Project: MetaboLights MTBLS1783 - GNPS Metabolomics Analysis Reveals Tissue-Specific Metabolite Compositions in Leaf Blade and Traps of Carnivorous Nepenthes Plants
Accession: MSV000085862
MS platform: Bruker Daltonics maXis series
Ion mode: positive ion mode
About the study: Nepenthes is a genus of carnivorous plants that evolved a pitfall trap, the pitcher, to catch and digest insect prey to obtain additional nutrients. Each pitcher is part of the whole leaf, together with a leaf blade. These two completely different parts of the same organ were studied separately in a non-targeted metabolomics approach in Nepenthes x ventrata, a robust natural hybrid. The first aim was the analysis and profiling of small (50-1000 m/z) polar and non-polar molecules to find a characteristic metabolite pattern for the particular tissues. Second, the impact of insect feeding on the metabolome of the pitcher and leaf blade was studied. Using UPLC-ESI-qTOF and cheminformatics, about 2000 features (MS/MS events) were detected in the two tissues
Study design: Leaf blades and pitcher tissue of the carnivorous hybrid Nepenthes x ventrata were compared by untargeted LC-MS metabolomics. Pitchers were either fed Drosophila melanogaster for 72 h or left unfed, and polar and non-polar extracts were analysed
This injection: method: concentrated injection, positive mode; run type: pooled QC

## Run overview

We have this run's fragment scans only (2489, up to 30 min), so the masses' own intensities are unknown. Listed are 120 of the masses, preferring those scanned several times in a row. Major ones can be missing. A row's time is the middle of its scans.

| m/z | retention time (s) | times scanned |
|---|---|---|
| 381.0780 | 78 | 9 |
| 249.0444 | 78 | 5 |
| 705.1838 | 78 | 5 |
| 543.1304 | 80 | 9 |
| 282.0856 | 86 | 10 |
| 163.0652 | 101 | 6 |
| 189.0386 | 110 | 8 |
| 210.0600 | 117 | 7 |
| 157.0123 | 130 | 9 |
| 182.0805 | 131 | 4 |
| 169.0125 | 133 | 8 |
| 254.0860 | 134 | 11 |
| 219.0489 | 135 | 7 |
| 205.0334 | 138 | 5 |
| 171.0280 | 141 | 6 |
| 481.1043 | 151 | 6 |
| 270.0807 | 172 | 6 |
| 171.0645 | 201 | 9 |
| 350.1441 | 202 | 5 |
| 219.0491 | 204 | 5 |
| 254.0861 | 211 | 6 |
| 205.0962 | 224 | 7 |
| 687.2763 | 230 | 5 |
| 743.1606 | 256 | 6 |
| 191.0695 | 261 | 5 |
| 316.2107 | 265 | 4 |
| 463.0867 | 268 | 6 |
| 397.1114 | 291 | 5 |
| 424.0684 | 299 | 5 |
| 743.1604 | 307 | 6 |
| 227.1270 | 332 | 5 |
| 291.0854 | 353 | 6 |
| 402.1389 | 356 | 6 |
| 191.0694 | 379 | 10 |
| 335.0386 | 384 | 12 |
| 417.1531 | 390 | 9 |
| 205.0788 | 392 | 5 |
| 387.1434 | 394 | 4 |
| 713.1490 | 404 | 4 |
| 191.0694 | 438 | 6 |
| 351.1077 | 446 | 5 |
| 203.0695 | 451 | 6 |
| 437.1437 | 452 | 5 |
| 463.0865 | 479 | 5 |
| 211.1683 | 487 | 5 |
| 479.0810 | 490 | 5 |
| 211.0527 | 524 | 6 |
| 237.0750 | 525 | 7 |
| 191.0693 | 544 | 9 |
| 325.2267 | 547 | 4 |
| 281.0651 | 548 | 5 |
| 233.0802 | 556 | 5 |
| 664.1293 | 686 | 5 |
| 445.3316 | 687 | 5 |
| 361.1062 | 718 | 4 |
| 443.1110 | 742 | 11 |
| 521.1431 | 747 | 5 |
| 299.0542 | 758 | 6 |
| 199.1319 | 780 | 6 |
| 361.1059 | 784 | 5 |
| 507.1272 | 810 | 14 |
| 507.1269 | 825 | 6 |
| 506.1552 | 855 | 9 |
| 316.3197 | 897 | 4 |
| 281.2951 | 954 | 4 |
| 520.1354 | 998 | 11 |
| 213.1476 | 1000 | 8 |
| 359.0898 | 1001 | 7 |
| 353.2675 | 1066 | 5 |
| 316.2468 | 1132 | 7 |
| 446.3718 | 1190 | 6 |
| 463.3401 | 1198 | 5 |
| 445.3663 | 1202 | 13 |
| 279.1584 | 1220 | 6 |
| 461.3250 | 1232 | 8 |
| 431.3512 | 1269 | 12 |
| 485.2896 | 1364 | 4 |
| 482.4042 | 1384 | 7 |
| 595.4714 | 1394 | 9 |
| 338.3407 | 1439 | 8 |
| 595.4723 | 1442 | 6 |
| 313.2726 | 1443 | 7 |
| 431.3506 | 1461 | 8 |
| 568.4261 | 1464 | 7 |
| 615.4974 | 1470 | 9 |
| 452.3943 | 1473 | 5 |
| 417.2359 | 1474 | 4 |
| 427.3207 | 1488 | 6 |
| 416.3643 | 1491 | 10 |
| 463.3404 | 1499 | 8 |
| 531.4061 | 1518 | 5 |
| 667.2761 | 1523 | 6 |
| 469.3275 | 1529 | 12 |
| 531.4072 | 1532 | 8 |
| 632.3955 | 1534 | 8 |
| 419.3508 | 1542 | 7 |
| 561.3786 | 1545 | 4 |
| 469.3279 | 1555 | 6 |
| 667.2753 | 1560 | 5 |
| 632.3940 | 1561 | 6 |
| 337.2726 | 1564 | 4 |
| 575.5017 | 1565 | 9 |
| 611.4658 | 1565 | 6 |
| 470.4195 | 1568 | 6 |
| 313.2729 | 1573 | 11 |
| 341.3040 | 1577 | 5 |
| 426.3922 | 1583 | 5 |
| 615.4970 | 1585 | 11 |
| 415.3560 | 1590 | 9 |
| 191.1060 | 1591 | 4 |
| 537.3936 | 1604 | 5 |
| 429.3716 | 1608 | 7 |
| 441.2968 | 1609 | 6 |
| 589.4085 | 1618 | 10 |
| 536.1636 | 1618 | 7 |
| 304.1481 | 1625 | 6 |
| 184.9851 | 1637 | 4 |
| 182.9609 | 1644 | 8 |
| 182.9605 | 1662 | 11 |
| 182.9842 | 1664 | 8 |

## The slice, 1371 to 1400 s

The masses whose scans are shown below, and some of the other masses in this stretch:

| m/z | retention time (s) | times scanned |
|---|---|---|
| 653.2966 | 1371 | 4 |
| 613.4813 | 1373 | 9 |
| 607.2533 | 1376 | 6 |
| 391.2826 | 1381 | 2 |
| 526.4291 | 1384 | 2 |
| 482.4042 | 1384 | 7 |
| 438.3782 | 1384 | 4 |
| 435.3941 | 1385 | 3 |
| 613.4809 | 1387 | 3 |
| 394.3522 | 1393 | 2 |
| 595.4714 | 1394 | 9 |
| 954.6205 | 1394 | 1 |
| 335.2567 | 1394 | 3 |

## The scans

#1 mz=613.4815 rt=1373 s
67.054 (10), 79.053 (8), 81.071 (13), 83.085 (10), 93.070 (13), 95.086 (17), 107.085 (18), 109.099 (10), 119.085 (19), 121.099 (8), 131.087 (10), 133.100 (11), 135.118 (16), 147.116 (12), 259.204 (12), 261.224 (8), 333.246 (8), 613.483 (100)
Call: Likely formula C39H64O5 ([M+H]+, ion C39H65O5+). Confidence 0.77. Class: Glycerolipids. This scan alone may not settle the call.
Annotated peaks: 67.054 = C5H7+; 79.053 = C6H7+; 83.085 = C6H11+; 93.070 = C7H9+; 95.086 = C7H11+; 107.085 = C8H11+; 119.085 = C9H11+; 147.116 = C11H15+; 259.204 = C18H27O+; 613.483 = C39H65O5+ precursor

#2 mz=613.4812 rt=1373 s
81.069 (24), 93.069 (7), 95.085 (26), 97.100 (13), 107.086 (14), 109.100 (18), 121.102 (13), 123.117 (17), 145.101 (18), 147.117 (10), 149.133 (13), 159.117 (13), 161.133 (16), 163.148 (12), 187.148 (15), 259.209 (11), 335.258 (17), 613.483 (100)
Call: Likely formula C39H64O5 ([M+H]+, ion C39H65O5+). Confidence 0.92. Class: Glycerolipids.
Annotated peaks: 81.069 = C6H9+; 93.069 = C7H9+; 95.085 = C7H11+; 107.086 = C8H11+; 123.117 = C9H15+; 145.101 = C11H13+; 147.117 = C11H15+; 149.133 = C11H17+; 159.117 = C12H15+; 161.133 = C12H17+; 163.148 = C12H19+; 187.148 = C14H19+; 335.258 = C21H35O3+; 613.483 = C39H65O5+ precursor

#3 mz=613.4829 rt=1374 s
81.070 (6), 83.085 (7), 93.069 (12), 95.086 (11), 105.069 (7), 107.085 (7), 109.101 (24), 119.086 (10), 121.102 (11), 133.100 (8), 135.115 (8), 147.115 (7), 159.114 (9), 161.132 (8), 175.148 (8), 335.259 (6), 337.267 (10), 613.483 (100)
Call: Likely formula C39H64O5 ([M+H]+, ion C39H65O5+). Confidence 0.95. Class: Glycerolipids.
Annotated peaks: 81.070 = C6H9+; 83.085 = C6H11+; 95.086 = C7H11+; 105.069 = C8H9+; 107.085 = C8H11+; 109.101 = C8H13+; 119.086 = C9H11+; 121.102 = C9H13+; 161.132 = C12H17+; 175.148 = C13H19+; 335.259 = C21H35O3+; 613.483 = C39H65O5+ precursor

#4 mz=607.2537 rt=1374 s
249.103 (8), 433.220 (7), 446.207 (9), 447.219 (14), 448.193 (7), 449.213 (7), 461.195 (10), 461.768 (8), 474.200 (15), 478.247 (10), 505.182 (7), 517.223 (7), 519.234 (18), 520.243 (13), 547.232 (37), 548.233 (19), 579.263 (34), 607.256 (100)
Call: Best ion formula, uncertain: C35H35N4O6+. This scan alone may not settle the call. Confidence 0.74.
Annotated peaks: 249.103 = C16H13N2O+; 446.207 = C26H28N3O4+; 448.193 = C33H24N2+•; 449.213 = C34H27N+•; 474.200 = C27H28N3O5+; 478.247 = C31H32N3O2+; 517.223 = C32H29N4O3+; 547.232 = C33H31N4O4+; 607.256 = C35H35N4O6+ precursor

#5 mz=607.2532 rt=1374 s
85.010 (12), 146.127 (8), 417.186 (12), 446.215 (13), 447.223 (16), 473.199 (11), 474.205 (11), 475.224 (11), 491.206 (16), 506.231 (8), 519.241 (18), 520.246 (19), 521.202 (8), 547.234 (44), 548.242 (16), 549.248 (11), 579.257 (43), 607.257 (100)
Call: Best ion formula, uncertain: C35H35N4O6+. This scan alone may not settle the call. Confidence 0.74.
Annotated peaks: 417.186 = C30H25O2+; 473.199 = C32H27NO3+•; 474.205 = C32H28NO3+; 475.224 = C28H31N2O5+; 491.206 = C30H27N4O3+; 506.231 = C33H32NO4+; 519.241 = C34H33NO4+•; 547.234 = C33H31N4O4+; 549.248 = C33H33N4O4+; 579.257 = C34H35N4O5+; 607.257 = C35H35N4O6+ precursor

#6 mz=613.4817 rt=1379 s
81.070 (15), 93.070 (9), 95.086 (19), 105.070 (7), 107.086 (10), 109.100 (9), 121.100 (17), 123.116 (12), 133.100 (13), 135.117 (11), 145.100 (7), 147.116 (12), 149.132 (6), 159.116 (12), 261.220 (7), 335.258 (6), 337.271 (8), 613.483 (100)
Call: Likely formula C39H64O5 ([M+H]+, ion C39H65O5+). Confidence 0.94. Class: Glycerolipids.
Annotated peaks: 81.070 = C6H9+; 93.070 = C7H9+; 95.086 = C7H11+; 105.070 = C8H9+; 107.086 = C8H11+; 109.100 = C8H13+; 121.100 = C9H13+; 123.116 = C9H15+; 135.117 = C10H15+; 147.116 = C11H15+; 149.132 = C11H17+; 159.116 = C12H15+; 261.220 = C18H29O+; 335.258 = C21H35O3+; 613.483 = C39H65O5+ precursor

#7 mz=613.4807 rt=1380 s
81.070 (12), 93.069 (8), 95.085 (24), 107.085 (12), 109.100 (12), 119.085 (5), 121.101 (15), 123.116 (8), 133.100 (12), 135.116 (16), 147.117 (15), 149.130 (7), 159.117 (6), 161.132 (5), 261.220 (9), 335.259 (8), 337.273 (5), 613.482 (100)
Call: Likely formula C39H64O5 ([M+H]+, ion C39H65O5+). Confidence 0.95. Class: Glycerolipids.
Annotated peaks: 81.070 = C6H9+; 93.069 = C7H9+; 95.085 = C7H11+; 107.085 = C8H11+; 109.100 = C8H13+; 119.085 = C9H11+; 121.101 = C9H13+; 123.116 = C9H15+; 135.116 = C10H15+; 147.117 = C11H15+; 159.117 = C12H15+; 161.132 = C12H17+; 261.220 = C18H29O+; 335.259 = C21H35O3+; 337.273 = C21H37O3+; 613.482 = C39H65O5+ precursor

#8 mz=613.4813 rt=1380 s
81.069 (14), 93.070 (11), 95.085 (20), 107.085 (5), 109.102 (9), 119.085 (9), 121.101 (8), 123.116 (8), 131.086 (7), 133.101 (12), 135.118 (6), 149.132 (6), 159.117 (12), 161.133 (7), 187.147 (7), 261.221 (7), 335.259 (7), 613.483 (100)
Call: Likely formula C39H64O5 ([M+H]+, ion C39H65O5+). Confidence 0.93. Class: Glycerolipids.
Annotated peaks: 81.069 = C6H9+; 93.070 = C7H9+; 95.085 = C7H11+; 107.085 = C8H11+; 109.102 = C8H13+; 119.085 = C9H11+; 121.101 = C9H13+; 123.116 = C9H15+; 131.086 = C10H11+; 133.101 = C10H13+; 135.118 = C10H15+; 149.132 = C11H17+; 159.117 = C12H15+; 161.133 = C12H17+; 187.147 = C14H19+; 261.221 = C18H29O+; 335.259 = C21H35O3+; 613.483 = C39H65O5+ precursor

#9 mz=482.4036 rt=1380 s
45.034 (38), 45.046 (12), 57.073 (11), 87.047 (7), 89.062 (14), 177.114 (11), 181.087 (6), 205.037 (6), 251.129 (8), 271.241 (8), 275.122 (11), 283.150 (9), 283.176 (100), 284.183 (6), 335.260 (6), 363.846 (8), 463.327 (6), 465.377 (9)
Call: Likely formula C25H52O7 ([M+NH4]+, ion C25H56NO7+). Confidence 0.87. Class: Organooxygen compounds. This scan alone may not settle the call.
Possible structures for C25H52O7 [M+NH4]+ (probability): CCCCCCCCCCCCCOCCOCCOCCOCCOCCOCCO 25%; CCCCCCCCCCCC(C)OCCOCCOCCOCCOCCOCCO (in silico) 5%; other 70%
Annotated peaks: 45.034 = C2H5O+; 181.087 = C10H13O3+; 283.176 = C12H27O7+; 465.377 = C25H53O7+

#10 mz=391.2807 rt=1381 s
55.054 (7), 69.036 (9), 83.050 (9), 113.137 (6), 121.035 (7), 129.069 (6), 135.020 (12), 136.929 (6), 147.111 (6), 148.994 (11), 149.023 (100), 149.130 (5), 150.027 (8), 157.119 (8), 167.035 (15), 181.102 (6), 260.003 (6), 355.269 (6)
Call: Best ion formula, uncertain: C22H40NaO4+.

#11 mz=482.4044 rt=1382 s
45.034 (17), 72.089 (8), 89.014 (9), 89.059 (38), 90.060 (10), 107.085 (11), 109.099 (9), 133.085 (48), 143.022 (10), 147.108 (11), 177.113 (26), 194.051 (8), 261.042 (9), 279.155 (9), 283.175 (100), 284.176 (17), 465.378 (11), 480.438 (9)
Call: Likely formula C25H52O7 ([M+NH4]+, ion C25H56NO7+). Confidence 0.86. Class: Organooxygen compounds. This scan alone may not settle the call.
Possible structures for C25H52O7 [M+NH4]+ (probability): CCCCCCCCCCCCCOCCOCCOCCOCCOCCOCCO 25%; CCCCCCCCCCCC(C)OCCOCCOCCOCCOCCOCCO (in silico) 5%; other 70%
Annotated peaks: 45.034 = C2H5O+; 107.085 = C8H11+; 283.175 = C12H27O7+; 465.378 = C25H53O7+

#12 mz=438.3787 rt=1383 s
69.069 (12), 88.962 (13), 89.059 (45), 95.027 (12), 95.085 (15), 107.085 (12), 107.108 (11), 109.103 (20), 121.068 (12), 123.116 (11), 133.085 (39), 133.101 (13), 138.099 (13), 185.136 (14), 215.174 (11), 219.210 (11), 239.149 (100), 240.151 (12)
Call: Likely formula C23H48O6 ([M+NH4]+, ion C23H52NO6+). This scan alone may not settle the call. Confidence 0.71.
Possible structures for C23H48O6 [M+NH4]+ (probability): 2-[2-[2-[2-(2-tridecoxyethoxy)ethoxy]ethoxy]ethoxy]ethanol, CCCCCCCCCCCCCOCCOCCOCCOCCOCCO 25%; other 75%
Annotated peaks: 95.085 = C7H11+; 107.085 = C8H11+; 123.116 = C9H15+; 133.101 = C10H13+; 219.210 = C16H27+; 239.149 = C10H23O6+

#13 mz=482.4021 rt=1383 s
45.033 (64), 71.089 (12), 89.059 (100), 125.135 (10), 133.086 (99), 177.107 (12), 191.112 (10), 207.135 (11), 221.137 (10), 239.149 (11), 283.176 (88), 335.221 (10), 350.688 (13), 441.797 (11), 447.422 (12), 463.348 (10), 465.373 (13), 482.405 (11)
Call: Likely formula C25H52O7 ([M+NH4]+, ion C25H56NO7+). Confidence 0.85. Class: Organooxygen compounds. This scan alone may not settle the call.
Possible structures for C25H52O7 [M+NH4]+ (probability): CCCCCCCCCCCCCOCCOCCOCCOCCOCCOCCO 22%; CCCCCCCCCCCC(C)OCCOCCOCCOCCOCCOCCO (in silico) 5%; other 73%
Annotated peaks: 45.033 = C2H5O+; 239.149 = C10H23O6+; 283.176 = C12H27O7+; 482.405 = C25H56NO7+ precursor

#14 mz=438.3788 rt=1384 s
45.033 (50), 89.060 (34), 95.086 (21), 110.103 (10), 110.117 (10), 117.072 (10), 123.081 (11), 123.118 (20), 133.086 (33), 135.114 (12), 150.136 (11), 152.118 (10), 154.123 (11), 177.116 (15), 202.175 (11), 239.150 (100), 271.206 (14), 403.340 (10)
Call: Best ion formula, uncertain: C23H52NO6+. This scan alone may not settle the call. Confidence 0.73.
Possible structures for C23H48O6 [M+NH4]+ (probability): 2-[2-[2-[2-(2-tridecoxyethoxy)ethoxy]ethoxy]ethoxy]ethanol, CCCCCCCCCCCCCOCCOCCOCCOCCOCCO 24%; other 76%
Annotated peaks: 45.033 = C2H5O+; 95.086 = C7H11+; 123.081 = C8H11O+; 154.123 = C9H16NO+; 239.150 = C10H23O6+; 403.340 = C23H47O5+

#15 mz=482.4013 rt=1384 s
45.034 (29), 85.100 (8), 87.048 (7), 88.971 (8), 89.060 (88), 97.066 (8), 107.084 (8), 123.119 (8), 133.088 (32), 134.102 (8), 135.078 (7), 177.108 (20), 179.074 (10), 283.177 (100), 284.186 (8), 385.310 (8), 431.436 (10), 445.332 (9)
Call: Ion formula C25H56NO7+; adduct and structure open. Confidence 0.96. Class: Organooxygen compounds. This scan alone may not settle the call.
Annotated peaks: 45.034 = C2H5O+; 85.100 = C6H13+; 97.066 = C6H9O+; 107.084 = C8H11+

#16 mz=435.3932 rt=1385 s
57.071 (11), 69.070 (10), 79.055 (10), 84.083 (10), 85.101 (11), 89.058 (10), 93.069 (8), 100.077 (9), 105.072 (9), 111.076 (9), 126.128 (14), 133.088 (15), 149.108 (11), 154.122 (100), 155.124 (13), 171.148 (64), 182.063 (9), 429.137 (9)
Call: Best ion formula, uncertain: C27H51N2O2+. Confidence 0.57.
Annotated peaks: 57.071 = C4H9+; 69.070 = C5H9+; 79.055 = C6H7+; 85.101 = C6H13+; 93.069 = C7H9+; 126.128 = C8H16N+; 149.108 = C9H13N2+; 154.122 = C9H16NO+; 171.148 = C9H19N2O+

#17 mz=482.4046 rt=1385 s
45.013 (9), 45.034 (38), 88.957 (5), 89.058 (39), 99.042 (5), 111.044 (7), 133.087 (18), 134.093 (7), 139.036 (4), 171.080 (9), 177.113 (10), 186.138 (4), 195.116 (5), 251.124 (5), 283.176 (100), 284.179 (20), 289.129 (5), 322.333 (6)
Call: Likely formula C25H52O7 ([M+NH4]+, ion C25H56NO7+). Confidence 0.86. Class: Organooxygen compounds. This scan alone may not settle the call.
Possible structures for C25H52O7 [M+NH4]+ (probability): CCCCCCCCCCCCCOCCOCCOCCOCCOCCOCCO 25%; CCCCCCCCCCCC(C)OCCOCCOCCOCCOCCOCCO (in silico) 5%; other 70%
Annotated peaks: 45.034 = C2H5O+; 111.044 = C6H7O2+; 283.176 = C12H27O7+

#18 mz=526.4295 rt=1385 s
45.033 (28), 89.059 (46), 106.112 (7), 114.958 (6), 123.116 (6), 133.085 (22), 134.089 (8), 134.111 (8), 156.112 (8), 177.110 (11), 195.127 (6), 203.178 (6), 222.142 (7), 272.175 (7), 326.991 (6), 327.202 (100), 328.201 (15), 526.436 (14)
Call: Likely formula C27H56O8 ([M+NH4]+, ion C27H60NO8+). Confidence 0.90. Class: Organooxygen compounds. This scan alone may not settle the call.
Annotated peaks: 45.033 = C2H5O+; 123.116 = C9H15+; 203.178 = C15H23+; 327.202 = C14H31O8+; 526.436 = C27H60NO8+ precursor

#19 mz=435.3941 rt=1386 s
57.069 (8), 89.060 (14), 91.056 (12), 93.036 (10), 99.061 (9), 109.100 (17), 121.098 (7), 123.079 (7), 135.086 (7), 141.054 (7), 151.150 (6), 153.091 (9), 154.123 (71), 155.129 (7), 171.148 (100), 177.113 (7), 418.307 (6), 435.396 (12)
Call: Best ion formula, uncertain: C27H51N2O2+. This scan alone may not settle the call. Confidence 0.81.
Annotated peaks: 57.069 = C4H9+; 109.100 = C8H13+; 121.098 = C4H13N2O2+; 123.079 = C8H11O+; 153.091 = C9H13O2+; 154.123 = C9H16NO+; 171.148 = C9H19N2O+; 435.396 = C27H51N2O2+ precursor

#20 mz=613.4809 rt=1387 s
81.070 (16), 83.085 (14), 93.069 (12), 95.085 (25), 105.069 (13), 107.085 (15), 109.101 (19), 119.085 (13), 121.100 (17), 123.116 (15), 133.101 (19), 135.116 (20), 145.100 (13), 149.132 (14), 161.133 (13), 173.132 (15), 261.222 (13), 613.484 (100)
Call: Likely formula C39H64O5 ([M+H]+, ion C39H65O5+). Confidence 0.94. Class: Glycerolipids.
Annotated peaks: 81.070 = C6H9+; 83.085 = C6H11+; 93.069 = C7H9+; 95.085 = C7H11+; 105.069 = C8H9+; 107.085 = C8H11+; 109.101 = C8H13+; 119.085 = C9H11+; 121.100 = C9H13+; 123.116 = C9H15+; 133.101 = C10H13+; 135.116 = C10H15+; 145.100 = C11H13+; 149.132 = C11H17+; 161.133 = C12H17+; 173.132 = C13H17+; 613.484 = C39H65O5+ precursor

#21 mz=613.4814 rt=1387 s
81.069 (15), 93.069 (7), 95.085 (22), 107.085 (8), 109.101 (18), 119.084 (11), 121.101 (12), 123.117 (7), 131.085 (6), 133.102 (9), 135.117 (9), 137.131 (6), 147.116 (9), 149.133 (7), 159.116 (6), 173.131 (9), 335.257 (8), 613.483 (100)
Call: Likely formula C39H64O5 ([M+H]+, ion C39H65O5+). Confidence 0.94. Class: Glycerolipids.
Annotated peaks: 81.069 = C6H9+; 93.069 = C7H9+; 95.085 = C7H11+; 107.085 = C8H11+; 109.101 = C8H13+; 121.101 = C9H13+; 123.117 = C9H15+; 131.085 = C10H11+; 133.102 = C10H13+; 135.117 = C10H15+; 137.131 = C10H17+; 147.116 = C11H15+; 149.133 = C11H17+; 159.116 = C12H15+; 335.257 = C21H35O3+; 613.483 = C39H65O5+ precursor

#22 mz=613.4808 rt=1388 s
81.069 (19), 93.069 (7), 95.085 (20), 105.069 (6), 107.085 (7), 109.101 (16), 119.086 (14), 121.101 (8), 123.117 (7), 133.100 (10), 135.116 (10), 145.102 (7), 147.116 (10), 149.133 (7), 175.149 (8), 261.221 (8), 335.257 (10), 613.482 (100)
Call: Likely formula C39H64O5 ([M+H]+, ion C39H65O5+). Confidence 0.95. Class: Glycerolipids.
Annotated peaks: 81.069 = C6H9+; 93.069 = C7H9+; 95.085 = C7H11+; 107.085 = C8H11+; 109.101 = C8H13+; 119.086 = C9H11+; 121.101 = C9H13+; 123.117 = C9H15+; 135.116 = C10H15+; 145.102 = C11H13+; 147.116 = C11H15+; 175.149 = C13H19+; 261.221 = C18H29O+; 335.257 = C21H35O3+; 613.482 = C39H65O5+ precursor

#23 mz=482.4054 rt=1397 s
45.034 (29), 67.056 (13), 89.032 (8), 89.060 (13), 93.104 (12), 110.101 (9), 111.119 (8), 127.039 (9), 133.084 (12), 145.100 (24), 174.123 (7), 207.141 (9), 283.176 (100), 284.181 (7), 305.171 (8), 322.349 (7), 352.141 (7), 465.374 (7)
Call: Likely formula C25H52O7 ([M+NH4]+, ion C25H56NO7+). This scan alone may not settle the call. Confidence 0.70.
Possible structures for C25H52O7 [M+NH4]+ (probability): CCCCCCCCCCCCCOCCOCCOCCOCCOCCOCCO 7%; CCCCCCCCCCCC(C)OCCOCCOCCOCCOCCOCCO (in silico) 5%; other 88%
Annotated peaks: 45.034 = C2H5O+; 127.039 = C6H7O3+; 283.176 = C12H27O7+

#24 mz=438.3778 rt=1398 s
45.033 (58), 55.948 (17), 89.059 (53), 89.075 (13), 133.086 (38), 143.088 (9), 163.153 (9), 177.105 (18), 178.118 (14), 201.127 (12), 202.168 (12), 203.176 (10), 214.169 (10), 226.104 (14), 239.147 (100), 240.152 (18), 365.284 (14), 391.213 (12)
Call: Best ion formula, uncertain: C23H52NO6+. This scan alone may not settle the call.

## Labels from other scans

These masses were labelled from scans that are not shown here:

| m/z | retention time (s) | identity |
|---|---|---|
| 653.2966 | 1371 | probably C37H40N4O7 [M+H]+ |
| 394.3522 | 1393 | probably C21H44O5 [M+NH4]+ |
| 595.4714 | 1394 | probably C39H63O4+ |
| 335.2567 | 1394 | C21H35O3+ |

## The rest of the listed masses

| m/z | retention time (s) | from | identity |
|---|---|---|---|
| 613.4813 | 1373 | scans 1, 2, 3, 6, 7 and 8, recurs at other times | probably C39H64O5 [M+H]+ (perhaps background, or a peak's tail) |
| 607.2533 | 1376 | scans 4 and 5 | tentatively C35H35N4O6+ |
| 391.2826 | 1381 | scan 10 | tentatively C22H40NaO4+ |
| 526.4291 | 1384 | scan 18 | probably C27H56O8 [M+NH4]+ |
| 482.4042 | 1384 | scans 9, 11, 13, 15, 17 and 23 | probably C25H52O7 [M+NH4]+ |
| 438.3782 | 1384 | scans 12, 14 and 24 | probably C23H48O6 [M+NH4]+ |
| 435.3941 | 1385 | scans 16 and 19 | tentatively C27H51N2O2+ |
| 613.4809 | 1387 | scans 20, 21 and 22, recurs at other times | probably C39H64O5 [M+H]+ (perhaps background, or a peak's tail) |
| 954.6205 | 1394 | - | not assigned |